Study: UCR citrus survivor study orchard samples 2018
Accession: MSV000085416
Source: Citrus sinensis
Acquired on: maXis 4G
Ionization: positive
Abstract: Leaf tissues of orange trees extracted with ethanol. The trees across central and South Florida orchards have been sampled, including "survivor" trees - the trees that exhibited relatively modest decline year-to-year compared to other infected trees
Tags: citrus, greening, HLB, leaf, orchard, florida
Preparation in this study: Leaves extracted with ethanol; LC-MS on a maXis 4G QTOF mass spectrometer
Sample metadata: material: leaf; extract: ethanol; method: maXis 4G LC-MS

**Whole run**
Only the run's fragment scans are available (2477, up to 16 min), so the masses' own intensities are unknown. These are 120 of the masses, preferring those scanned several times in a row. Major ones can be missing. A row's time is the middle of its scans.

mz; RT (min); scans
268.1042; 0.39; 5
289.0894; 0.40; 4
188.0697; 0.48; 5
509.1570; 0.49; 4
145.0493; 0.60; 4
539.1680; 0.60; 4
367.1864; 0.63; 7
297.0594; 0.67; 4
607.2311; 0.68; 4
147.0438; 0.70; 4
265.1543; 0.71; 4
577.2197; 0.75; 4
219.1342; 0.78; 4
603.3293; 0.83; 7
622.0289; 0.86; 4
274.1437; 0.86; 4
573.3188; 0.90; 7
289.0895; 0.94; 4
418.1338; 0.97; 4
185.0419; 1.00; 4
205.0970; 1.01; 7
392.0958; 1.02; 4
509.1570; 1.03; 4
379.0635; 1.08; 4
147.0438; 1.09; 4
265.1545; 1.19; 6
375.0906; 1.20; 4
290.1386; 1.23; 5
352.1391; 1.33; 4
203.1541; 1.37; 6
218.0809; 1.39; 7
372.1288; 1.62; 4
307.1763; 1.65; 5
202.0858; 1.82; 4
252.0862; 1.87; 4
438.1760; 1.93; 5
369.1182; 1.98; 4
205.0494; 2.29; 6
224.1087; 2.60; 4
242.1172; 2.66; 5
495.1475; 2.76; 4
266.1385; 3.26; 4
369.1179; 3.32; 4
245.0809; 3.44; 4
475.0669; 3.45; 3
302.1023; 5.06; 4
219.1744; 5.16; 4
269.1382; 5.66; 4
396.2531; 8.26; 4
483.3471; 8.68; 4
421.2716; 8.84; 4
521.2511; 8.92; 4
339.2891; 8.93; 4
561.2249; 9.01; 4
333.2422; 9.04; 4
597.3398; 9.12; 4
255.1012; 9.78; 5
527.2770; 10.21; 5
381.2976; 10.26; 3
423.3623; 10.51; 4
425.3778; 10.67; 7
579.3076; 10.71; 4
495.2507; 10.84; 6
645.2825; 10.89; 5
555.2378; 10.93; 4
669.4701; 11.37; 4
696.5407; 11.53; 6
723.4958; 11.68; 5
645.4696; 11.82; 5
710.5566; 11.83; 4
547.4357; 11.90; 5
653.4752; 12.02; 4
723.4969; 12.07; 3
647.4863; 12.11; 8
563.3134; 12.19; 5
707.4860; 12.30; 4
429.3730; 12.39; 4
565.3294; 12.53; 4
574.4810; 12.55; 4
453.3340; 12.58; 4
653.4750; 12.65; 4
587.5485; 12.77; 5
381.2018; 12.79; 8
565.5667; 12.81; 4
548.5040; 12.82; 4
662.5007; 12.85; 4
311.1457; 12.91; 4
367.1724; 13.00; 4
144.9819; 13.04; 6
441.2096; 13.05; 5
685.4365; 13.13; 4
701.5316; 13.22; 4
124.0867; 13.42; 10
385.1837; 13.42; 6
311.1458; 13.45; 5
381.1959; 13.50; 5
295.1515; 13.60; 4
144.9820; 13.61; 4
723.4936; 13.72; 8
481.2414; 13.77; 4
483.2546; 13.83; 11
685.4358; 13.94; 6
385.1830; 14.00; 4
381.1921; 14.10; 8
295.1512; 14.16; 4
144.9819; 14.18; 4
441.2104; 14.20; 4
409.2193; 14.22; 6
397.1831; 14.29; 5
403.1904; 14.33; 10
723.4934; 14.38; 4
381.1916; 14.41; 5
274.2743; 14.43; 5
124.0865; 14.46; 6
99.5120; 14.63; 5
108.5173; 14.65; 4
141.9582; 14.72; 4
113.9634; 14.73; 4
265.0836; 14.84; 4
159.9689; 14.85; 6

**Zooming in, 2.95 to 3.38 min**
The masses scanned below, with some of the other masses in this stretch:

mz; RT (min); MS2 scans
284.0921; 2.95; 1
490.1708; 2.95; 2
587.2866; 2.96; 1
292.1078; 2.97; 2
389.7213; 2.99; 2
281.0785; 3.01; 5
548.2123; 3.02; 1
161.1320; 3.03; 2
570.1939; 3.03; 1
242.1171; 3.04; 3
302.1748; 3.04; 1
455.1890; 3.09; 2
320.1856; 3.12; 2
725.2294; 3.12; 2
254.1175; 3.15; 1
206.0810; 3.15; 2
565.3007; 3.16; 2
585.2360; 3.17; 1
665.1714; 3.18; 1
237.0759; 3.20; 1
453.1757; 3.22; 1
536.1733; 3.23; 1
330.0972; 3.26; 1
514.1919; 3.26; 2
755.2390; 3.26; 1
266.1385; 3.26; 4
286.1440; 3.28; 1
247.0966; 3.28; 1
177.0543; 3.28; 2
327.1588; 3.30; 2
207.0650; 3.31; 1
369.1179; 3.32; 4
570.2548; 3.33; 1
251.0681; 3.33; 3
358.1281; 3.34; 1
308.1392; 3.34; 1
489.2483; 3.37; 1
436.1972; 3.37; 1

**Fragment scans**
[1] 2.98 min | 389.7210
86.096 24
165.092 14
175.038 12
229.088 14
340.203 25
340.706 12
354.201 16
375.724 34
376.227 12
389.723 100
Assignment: Low-mass fragments fit 86.096 C5H12N+. Possible markers: 86.096 (leucine or isoleucine immonium).

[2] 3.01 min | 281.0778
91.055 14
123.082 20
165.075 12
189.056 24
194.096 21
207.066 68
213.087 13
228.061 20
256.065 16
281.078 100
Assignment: Best ion formula, uncertain: C15H14NaO4+. This scan alone may not settle the call.

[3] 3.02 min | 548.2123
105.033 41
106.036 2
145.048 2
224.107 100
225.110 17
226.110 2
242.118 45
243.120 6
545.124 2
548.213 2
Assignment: Best ion formula, uncertain: C27H34NO11+. Another ion of the same compound would help confirm this. Estimated probability 0.77.
Annotated peaks: 548.213 = C27H34NO11+ precursor | 242.118 = C15H16NO2+ | 224.107 = C15H14NO+ | 105.033 = C7H5O+

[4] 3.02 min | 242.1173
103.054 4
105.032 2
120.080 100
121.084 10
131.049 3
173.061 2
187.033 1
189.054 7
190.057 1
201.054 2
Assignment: Likely formula C15H15NO2 ([M+H]+, ion C15H16NO2+). Estimated probability 0.98.
Annotated peaks: 120.080 = C8H10N+
Candidates for C15H15NO2 [M+H]+, with the chance of each: (2-amino-1-phenylethyl) benzoate, NCC(OC(=O)c1ccccc1)c1ccccc1: 8% | 2-(4-aminophenyl)ethyl benzoate, Nc1ccc(CCOC(=O)c2ccccc2)cc1: 4% | none of these: 88%

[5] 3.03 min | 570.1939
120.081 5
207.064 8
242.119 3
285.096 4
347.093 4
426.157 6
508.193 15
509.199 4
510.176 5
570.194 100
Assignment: Best ion formula, uncertain: C27H33NNaO11+. This scan alone may not settle the call. Estimated probability 0.81.
Annotated peaks: 570.194 = C27H33NNaO11+ precursor | 510.176 = C27H28NO9+ | 508.193 = C26H31NNaO8+ | 347.093 = C12H20NaO10+ | 285.096 = C13H17O7+ | 207.064 = C11H11O4+ | 120.081 = C8H10N+

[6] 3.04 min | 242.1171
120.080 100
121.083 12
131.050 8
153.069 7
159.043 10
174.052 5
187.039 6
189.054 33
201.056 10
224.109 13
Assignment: Likely formula C15H15NO2 ([M+H]+, ion C15H16NO2+). Estimated probability 0.93.
Annotated peaks: 159.043 = C10H7O2+ | 153.069 = C12H9+ | 131.050 = C9H7O+ | 120.080 = C8H10N+
Candidates for C15H15NO2 [M+H]+, with the chance of each: (2-amino-1-phenylethyl) benzoate, NCC(OC(=O)c1ccccc1)c1ccccc1: 8% | 2-(4-aminophenyl)ethyl benzoate, Nc1ccc(CCOC(=O)c2ccccc2)cc1: 4% | none of these: 88%

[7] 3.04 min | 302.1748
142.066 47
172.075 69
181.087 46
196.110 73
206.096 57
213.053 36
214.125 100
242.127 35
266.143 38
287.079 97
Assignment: Ion formula C18H24NO3+; adduct and structure open.

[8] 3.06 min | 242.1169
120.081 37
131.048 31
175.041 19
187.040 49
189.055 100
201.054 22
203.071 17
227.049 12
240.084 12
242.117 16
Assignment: Best ion formula, uncertain: C15H16NO2+. May be an in-source fragment. Much of the strong signal is not assigned to this ion.

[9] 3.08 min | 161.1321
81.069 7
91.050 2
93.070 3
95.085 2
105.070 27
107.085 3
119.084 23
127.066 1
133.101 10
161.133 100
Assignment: Ion formula C12H17+; adduct and structure open. Estimated probability 0.99.
Annotated peaks: 161.133 = C12H17+ precursor | 133.101 = C10H13+ | 107.085 = C8H11+ | 105.070 = C8H9+ | 95.085 = C7H11+ | 93.070 = C7H9+ | 81.069 = C6H9+

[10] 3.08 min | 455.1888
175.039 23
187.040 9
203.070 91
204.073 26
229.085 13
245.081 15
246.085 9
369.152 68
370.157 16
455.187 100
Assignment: Likely formula C20H32O10 ([M+Na]+, ion C20H32NaO10+). Estimated probability 0.74.
Annotated peaks: 455.187 = C20H32NaO10+ precursor | 369.152 = C16H26NaO8+ | 245.081 = C14H13O4+ | 229.085 = C14H13O3+ | 203.070 = C12H11O3+ | 175.039 = C10H7O3+

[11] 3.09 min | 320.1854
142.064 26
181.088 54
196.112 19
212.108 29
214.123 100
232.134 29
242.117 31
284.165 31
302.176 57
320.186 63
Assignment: Ion formula C18H26NO4+; adduct and structure open. Estimated probability 0.99. Likely class: Indoles and derivatives.
Annotated peaks: 320.186 = C18H26NO4+ precursor | 302.176 = C18H24NO3+ | 284.165 = C18H22NO2+ | 242.117 = C15H16NO2+ | 232.134 = C14H18NO2+ | 214.123 = C14H16NO+ | 142.064 = C10H8N+

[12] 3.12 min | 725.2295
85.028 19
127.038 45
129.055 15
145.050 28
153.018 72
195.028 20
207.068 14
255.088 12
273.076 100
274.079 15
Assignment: Level 3: C33H40O18 | [M+H]+ | Melitidin or isomer | CC1OC(OC2C(Oc3cc(O)c4c(c3)OC(c3ccc(O)cc3)CC4=O)OC(COC(=O)CC(C)(O)CC(=O)O)C(O)C2O)C(O)C(O)C1O.
Annotated peaks: 273.076 = C15H13O5+ | 195.028 = C9H7O5+ | 153.018 = C7H5O4+ | 145.050 = C6H9O4+ | 129.055 = C6H9O3+ | 127.038 = C6H7O3+ | 85.028 = C4H5O2+

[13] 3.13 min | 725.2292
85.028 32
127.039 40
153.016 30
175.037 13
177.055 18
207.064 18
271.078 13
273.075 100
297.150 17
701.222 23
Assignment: [M+H]+ of C33H40O18; probably Melitidin, CC1OC(OC2C(Oc3cc(O)c4c(c3)OC(c3ccc(O)cc3)CC4=O)OC(COC(=O)CC(C)(O)CC(=O)O)C(O)C2O)C(O)C(O)C1O or a near isomer. Estimated probability 0.75. Likely class: Flavonoids.
Annotated peaks: 273.075 = C15H13O5+ | 207.064 = C11H11O4+ | 177.055 = C10H9O3+ | 127.039 = C6H7O3+ | 85.028 = C4H5O2+
Candidates for C33H40O18 [M+H]+, with the chance of each: Melitidin, CC1OC(OC2C(Oc3cc(O)c4c(c3)OC(c3ccc(O)cc3)CC4=O)OC(COC(=O)CC(C)(O)CC(=O)O)C(O)C2O)C(O)C(O)C1O: 42% | CC1OC(OC2C(Oc3cc(O)c4c(c3)OC(c3ccc(O)cc3)CC4=O)OC(CO)C(OC(=O)CC(C)(O)CC(=O)O)C2O)C(O)C(O)C1O: 4% | CC1OC(OC2C(O)C(Oc3cc(O)c4c(c3)OC(c3ccc(O)cc3)CC4=O)OC(CO)C2OC(=O)CC(C)(O)CC(=O)O)C(O)C(O)C1O: 4% | none of these: 50%

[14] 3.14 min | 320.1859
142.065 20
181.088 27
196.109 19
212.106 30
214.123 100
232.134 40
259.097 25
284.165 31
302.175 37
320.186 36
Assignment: Likely formula C18H25NO4 ([M+H]+, ion C18H26NO4+). Estimated probability 0.96. Likely class: Indoles and derivatives.
Annotated peaks: 320.186 = C18H26NO4+ precursor | 302.175 = C18H24NO3+ | 284.165 = C18H22NO2+ | 232.134 = C14H18NO2+ | 214.123 = C14H16NO+ | 196.109 = C11H16O3+• | 142.065 = C10H8N+

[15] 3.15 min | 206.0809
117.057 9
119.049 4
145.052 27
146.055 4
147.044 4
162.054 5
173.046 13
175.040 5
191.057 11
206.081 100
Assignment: Likely formula C11H11NO3 ([M+H]+, ion C11H12NO3+). Estimated probability 0.98.
Annotated peaks: 206.081 = C11H12NO3+ precursor | 191.057 = C10H9NO3+• | 173.046 = C10H7NO2+• | 162.054 = C9H8NO2+ | 147.044 = C9H7O2+ | 145.052 = C9H7NO+• | 119.049 = C8H7O+ | 117.057 = C8H7N+•
Candidates for C11H11NO3 [M+H]+, with the chance of each: Swietenidin B, COc1c(OC)c2ccccc2[nH]c1=O: 7% | 7,8-dimethoxy-2H-isoquinolin-1-one, COc1ccc2cc[nH]c(=O)c2c1OC: 3% | none of these: 90%

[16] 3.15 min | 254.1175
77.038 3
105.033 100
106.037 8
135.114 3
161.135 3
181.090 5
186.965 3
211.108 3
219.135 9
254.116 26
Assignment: Best ion formula, uncertain: C16H16NO2+. Estimated probability 0.83.
Annotated peaks: 254.116 = C16H16NO2+ precursor | 105.033 = C7H5O+

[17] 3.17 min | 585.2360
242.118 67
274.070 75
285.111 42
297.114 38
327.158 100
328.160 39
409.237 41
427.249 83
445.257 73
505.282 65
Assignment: Unassigned.

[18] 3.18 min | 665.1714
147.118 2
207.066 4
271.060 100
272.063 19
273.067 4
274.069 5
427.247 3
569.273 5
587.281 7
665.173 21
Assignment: [M+H]+ of C30H32O17; a weak lead is Apigenin 7-(6''-malonylneohesperidoside), CC1OC(OC2C(Oc3cc(O)c4c(=O)cc(-c5ccc(O)cc5)oc4c3)OC(COC(=O)CC(=O)O)C(O)C2O)C(O)C(O)C1O or something close to it. This scan alone may not settle the call. Estimated probability 0.51.
Annotated peaks: 665.173 = C30H33O17+ precursor | 271.060 = C15H11O5+
Candidates for C30H32O17 [M+H]+, with the chance of each: Apigenin 7-(6''-malonylneohesperidoside), CC1OC(OC2C(Oc3cc(O)c4c(=O)cc(-c5ccc(O)cc5)oc4c3)OC(COC(=O)CC(=O)O)C(O)C2O)C(O)C(O)C1O: 26% | none of these: 74%

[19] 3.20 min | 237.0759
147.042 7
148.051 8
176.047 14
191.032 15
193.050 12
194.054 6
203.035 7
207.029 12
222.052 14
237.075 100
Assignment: Ion formula C12H13O5+; adduct and structure open. This scan alone may not settle the call. Estimated probability 0.98.
Annotated peaks: 237.075 = C12H13O5+ precursor | 222.052 = C11H10O5+• | 207.029 = C10H7O5+ | 193.050 = C10H9O4+ | 176.047 = C10H8O3+• | 148.051 = C9H8O2+•

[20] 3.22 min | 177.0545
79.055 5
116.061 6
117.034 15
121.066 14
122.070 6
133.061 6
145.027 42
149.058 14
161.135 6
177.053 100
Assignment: Likely formula C10H8O3 ([M+H]+, ion C10H9O3+). Estimated probability 0.91.
Annotated peaks: 177.053 = C10H9O3+ precursor | 145.027 = C9H5O2+ | 117.034 = C8H5O+ | 116.061 = C9H8+• | 79.055 = C6H7+

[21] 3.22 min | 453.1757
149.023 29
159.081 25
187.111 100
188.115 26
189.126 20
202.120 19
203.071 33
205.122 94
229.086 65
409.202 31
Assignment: Best ion formula, uncertain: C22H29O10+. Estimated probability 0.79.
Annotated peaks: 229.086 = C14H13O3+ | 205.122 = C13H17O2+ | 203.071 = C12H11O3+ | 189.126 = C13H17O+ | 187.111 = C13H15O+ | 149.023 = C8H5O3+

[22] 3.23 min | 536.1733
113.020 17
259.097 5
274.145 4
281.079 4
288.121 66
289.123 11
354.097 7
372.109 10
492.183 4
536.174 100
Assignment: Best ion formula, uncertain: C23H31NNaO12+. This scan alone may not settle the call. Estimated probability 0.69.
Annotated peaks: 536.174 = C23H31NNaO12+ precursor | 492.183 = C22H31NNaO10+ | 372.109 = C10H23NNaO12+ | 281.079 = C15H14NaO4+ | 259.097 = C15H15O4+ | 113.020 = C3H6NaO3+

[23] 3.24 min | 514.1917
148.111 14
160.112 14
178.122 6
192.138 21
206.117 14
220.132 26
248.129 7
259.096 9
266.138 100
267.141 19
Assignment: Best ion formula, uncertain: C23H32NO12+. Another ion of the same compound would help confirm this. Estimated probability 0.64.
Annotated peaks: 266.138 = C14H20NO4+ | 259.096 = C15H15O4+ | 248.129 = C14H18NO3+ | 220.132 = C13H18NO2+ | 206.117 = C12H16NO2+ | 192.138 = C12H18NO+ | 178.122 = C11H16NO+ | 160.112 = C11H14N+ | 148.111 = C10H14N+

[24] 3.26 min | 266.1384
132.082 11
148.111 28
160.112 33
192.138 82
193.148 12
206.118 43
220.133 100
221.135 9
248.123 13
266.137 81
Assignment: Ion formula C14H20NO4+; adduct and structure open. This scan alone may not settle the call. Estimated probability 0.98.
Annotated peaks: 266.137 = C14H20NO4+ precursor | 220.133 = C13H18NO2+ | 206.118 = C12H16NO2+ | 192.138 = C12H18NO+ | 160.112 = C11H14N+ | 148.111 = C10H14N+

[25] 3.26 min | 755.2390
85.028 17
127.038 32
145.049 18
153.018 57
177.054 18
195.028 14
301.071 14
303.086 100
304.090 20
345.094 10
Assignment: C34H42O19, [M+H]+, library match (level 2). SMILES COc1cc(C2CC(=O)c3c(O)cc(OC4OC(COC(=O)CC(C)(O)CC(=O)O)C(O)C(O)C4OC4OC(C)C(O)C(O)C4O)cc3O2)ccc1O Regioisomers cannot be ruled out by MS2.
Annotated peaks: 345.094 = C18H17O7+ | 303.086 = C16H15O6+ | 195.028 = C9H7O5+ | 177.054 = C10H9O3+ | 153.018 = C7H5O4+ | 145.049 = C6H9O4+ | 127.038 = C6H7O3+ | 85.028 = C4H5O2+

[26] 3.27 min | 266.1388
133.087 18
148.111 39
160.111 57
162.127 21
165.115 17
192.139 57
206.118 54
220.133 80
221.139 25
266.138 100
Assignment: Ion formula C14H20NO4+; adduct and structure open. Estimated probability 1.00.
Annotated peaks: 266.138 = C14H20NO4+ precursor | 220.133 = C13H18NO2+ | 206.118 = C12H16NO2+ | 165.115 = C10H15NO+• | 162.127 = C11H16N+ | 160.111 = C11H14N+ | 148.111 = C10H14N+

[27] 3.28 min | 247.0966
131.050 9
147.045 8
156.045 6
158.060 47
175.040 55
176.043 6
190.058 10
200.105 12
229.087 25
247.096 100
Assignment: Ion formula C14H15O4+; adduct and structure open.

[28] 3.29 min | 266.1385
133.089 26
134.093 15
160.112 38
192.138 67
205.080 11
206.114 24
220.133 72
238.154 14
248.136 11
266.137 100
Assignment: Ion formula C14H20NO4+; adduct and structure open. Estimated probability 1.00.
Annotated peaks: 266.137 = C14H20NO4+ precursor | 220.133 = C13H18NO2+ | 192.138 = C12H18NO+ | 160.112 = C11H14N+ | 133.089 = C9H11N+•

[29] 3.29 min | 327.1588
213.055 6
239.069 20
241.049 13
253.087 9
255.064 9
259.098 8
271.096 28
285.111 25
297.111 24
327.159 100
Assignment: Likely formula C20H22O4 ([M+H]+, ion C20H23O4+). Estimated probability 0.98.
Annotated peaks: 327.159 = C20H23O4+ precursor | 297.111 = C18H17O4+ | 285.111 = C17H17O4+ | 271.096 = C16H15O4+ | 255.064 = C15H11O4+ | 253.087 = C16H13O3+ | 241.049 = C14H9O4+ | 239.069 = C15H11O3+ | 213.055 = C13H9O3+
Candidates for C20H22O4 [M+H]+, with the chance of each: Dentatin, C=CC(C)(C)c1c2c(c(OC)c3ccc(=O)oc13)C=CC(C)(C)O2: 29% | C=CC(C)(C)c1c(OC)c2c(c3ccc(=O)oc13)OC(C)(C)C=C2: 17% | none of these: 54%

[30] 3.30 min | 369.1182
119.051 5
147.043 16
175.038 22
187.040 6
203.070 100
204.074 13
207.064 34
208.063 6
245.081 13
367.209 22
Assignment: Ion formula C17H21O9+; adduct and structure open. Estimated probability 0.97.
Annotated peaks: 245.081 = C14H13O4+ | 207.064 = C11H11O4+ | 203.070 = C12H11O3+ | 175.038 = C10H7O3+ | 147.043 = C9H7O2+

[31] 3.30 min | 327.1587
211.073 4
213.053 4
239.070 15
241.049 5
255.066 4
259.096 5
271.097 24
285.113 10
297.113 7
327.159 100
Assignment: Likely formula C20H22O4 ([M+H]+, ion C20H23O4+). Estimated probability 0.98.
Annotated peaks: 327.159 = C20H23O4+ precursor | 297.113 = C18H17O4+ | 285.113 = C17H17O4+ | 271.097 = C16H15O4+ | 259.096 = C15H15O4+ | 241.049 = C14H9O4+ | 239.070 = C15H11O3+
Candidates for C20H22O4 [M+H]+, with the chance of each: Dentatin, C=CC(C)(C)c1c2c(c(OC)c3ccc(=O)oc13)C=CC(C)(C)O2: 29% | C=CC(C)(C)c1c(OC)c2c(c3ccc(=O)oc13)OC(C)(C)C=C2: 17% | none of these: 54%

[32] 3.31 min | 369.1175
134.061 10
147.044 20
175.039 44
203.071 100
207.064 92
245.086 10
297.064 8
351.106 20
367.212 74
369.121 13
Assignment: Ion formula C17H21O9+; adduct and structure open. Estimated probability 0.97.
Annotated peaks: 369.121 = C17H21O9+ precursor | 351.106 = C17H19O8+ | 207.064 = C11H11O4+ | 203.071 = C12H11O3+ | 175.039 = C10H7O3+ | 147.044 = C9H7O2+

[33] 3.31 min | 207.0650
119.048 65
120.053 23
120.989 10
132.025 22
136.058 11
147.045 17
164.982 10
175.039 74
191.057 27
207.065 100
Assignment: Ion formula C11H11O4+; adduct and structure open. May be an in-source fragment.

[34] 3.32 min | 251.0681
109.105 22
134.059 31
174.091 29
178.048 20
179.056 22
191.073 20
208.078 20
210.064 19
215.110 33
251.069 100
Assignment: Unknown.

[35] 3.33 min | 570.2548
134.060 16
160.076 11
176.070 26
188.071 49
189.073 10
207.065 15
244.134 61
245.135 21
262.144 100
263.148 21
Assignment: Likely formula C27H39NO12 ([M+H]+, ion C27H40NO12+). Estimated probability 0.92.
Annotated peaks: 262.144 = C15H20NO3+ | 207.065 = C11H11O4+ | 188.071 = C11H10NO2+ | 176.070 = C10H10NO2+ | 160.076 = C10H10NO+ | 134.060 = C8H8NO+

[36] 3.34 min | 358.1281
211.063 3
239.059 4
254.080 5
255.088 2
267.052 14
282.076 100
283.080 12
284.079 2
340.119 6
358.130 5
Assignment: Likely formula C19H19NO6 ([M+H]+, ion C19H20NO6+). Estimated probability 0.88.
Annotated peaks: 282.076 = C16H12NO4+ | 267.052 = C15H9NO4+• | 254.080 = C15H12NO3+

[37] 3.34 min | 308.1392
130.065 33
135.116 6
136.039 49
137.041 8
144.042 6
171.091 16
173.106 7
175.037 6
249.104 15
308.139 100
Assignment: Likely formula C18H17N3O2 ([M+H]+, ion C18H18N3O2+). Estimated probability 0.82.
Annotated peaks: 308.139 = C18H18N3O2+ precursor | 175.037 = C8H5N3O2+• | 171.091 = C11H11N2+ | 136.039 = C7H6NO2+ | 130.065 = C9H8N+
Candidates for C18H17N3O2 [M+H]+, with the chance of each: Cc1c(C=NNc2ccc(C(=O)O)cc2)c2ccccc2n1C: 10% | Cc1cc(CNC(=O)c2ccc(C)[nH]c2=O)c2ccccc2n1: 5% | C=C(Cc1c[nH]c2ccccc12)NN=Cc1ccc(O)c(O)c1: 5% | none of these: 80%

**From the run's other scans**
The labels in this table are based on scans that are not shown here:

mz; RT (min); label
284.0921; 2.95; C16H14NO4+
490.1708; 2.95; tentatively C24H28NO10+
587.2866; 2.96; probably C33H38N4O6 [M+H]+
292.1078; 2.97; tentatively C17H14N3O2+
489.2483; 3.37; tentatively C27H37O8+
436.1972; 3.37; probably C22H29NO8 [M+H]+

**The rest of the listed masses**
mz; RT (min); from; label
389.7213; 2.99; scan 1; unknown
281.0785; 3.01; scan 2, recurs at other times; tentatively C15H14NaO4+ (perhaps background, or a peak's tail)
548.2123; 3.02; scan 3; tentatively C27H34NO11+
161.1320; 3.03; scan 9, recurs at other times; C12H17+ (perhaps background, or a peak's tail)
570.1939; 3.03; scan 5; tentatively C27H33NNaO11+
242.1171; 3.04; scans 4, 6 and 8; probably C15H15NO2 [M+H]+
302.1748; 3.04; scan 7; probably C18H24NO3+
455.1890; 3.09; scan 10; probably C20H32O10 [M+Na]+
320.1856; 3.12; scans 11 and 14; probably C18H25NO4 [M+H]+
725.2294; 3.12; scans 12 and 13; likely Melitidin or an isomer, C33H40O18 [M+H]+
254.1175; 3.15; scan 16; tentatively C16H16NO2+
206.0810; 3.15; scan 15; probably C11H11NO3 [M+H]+
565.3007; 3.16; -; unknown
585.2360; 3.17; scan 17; unknown
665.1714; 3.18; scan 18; tentatively Apigenin 7-(6''-malonylneohesperidoside) or an isomer, C30H32O17 [M+H]+
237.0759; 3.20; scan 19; probably C12H13O5+
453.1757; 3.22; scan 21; tentatively C22H29O10+
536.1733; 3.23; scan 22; tentatively C23H31NNaO12+
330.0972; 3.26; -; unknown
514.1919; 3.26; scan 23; tentatively C23H32NO12+
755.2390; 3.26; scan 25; putatively COc1cc(C2CC(=O)c3c(O)cc(OC4OC(COC(=O)CC(C)(O)CC(=O)O)C(O)C(O)C4OC4OC(C)C(O)C(O)C4O)cc3O2)ccc1O or an isomer, C34H42O19 [M+H]+
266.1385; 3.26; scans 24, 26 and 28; probably C14H20NO4+
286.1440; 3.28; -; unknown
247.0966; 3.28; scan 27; probably C14H15O4+
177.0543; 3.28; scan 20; probably C10H8O3 [M+H]+
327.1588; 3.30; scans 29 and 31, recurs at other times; probably C20H22O4 [M+H]+ (perhaps background, or a peak's tail)
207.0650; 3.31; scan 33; probably C11H11O4+
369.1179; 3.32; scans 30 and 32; C17H21O9+
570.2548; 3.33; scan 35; probably C27H39NO12 [M+H]+
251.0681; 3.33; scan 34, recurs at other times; unknown (perhaps background, or a peak's tail)
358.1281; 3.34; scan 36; probably C19H19NO6 [M+H]+
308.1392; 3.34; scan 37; probably C18H17N3O2 [M+H]+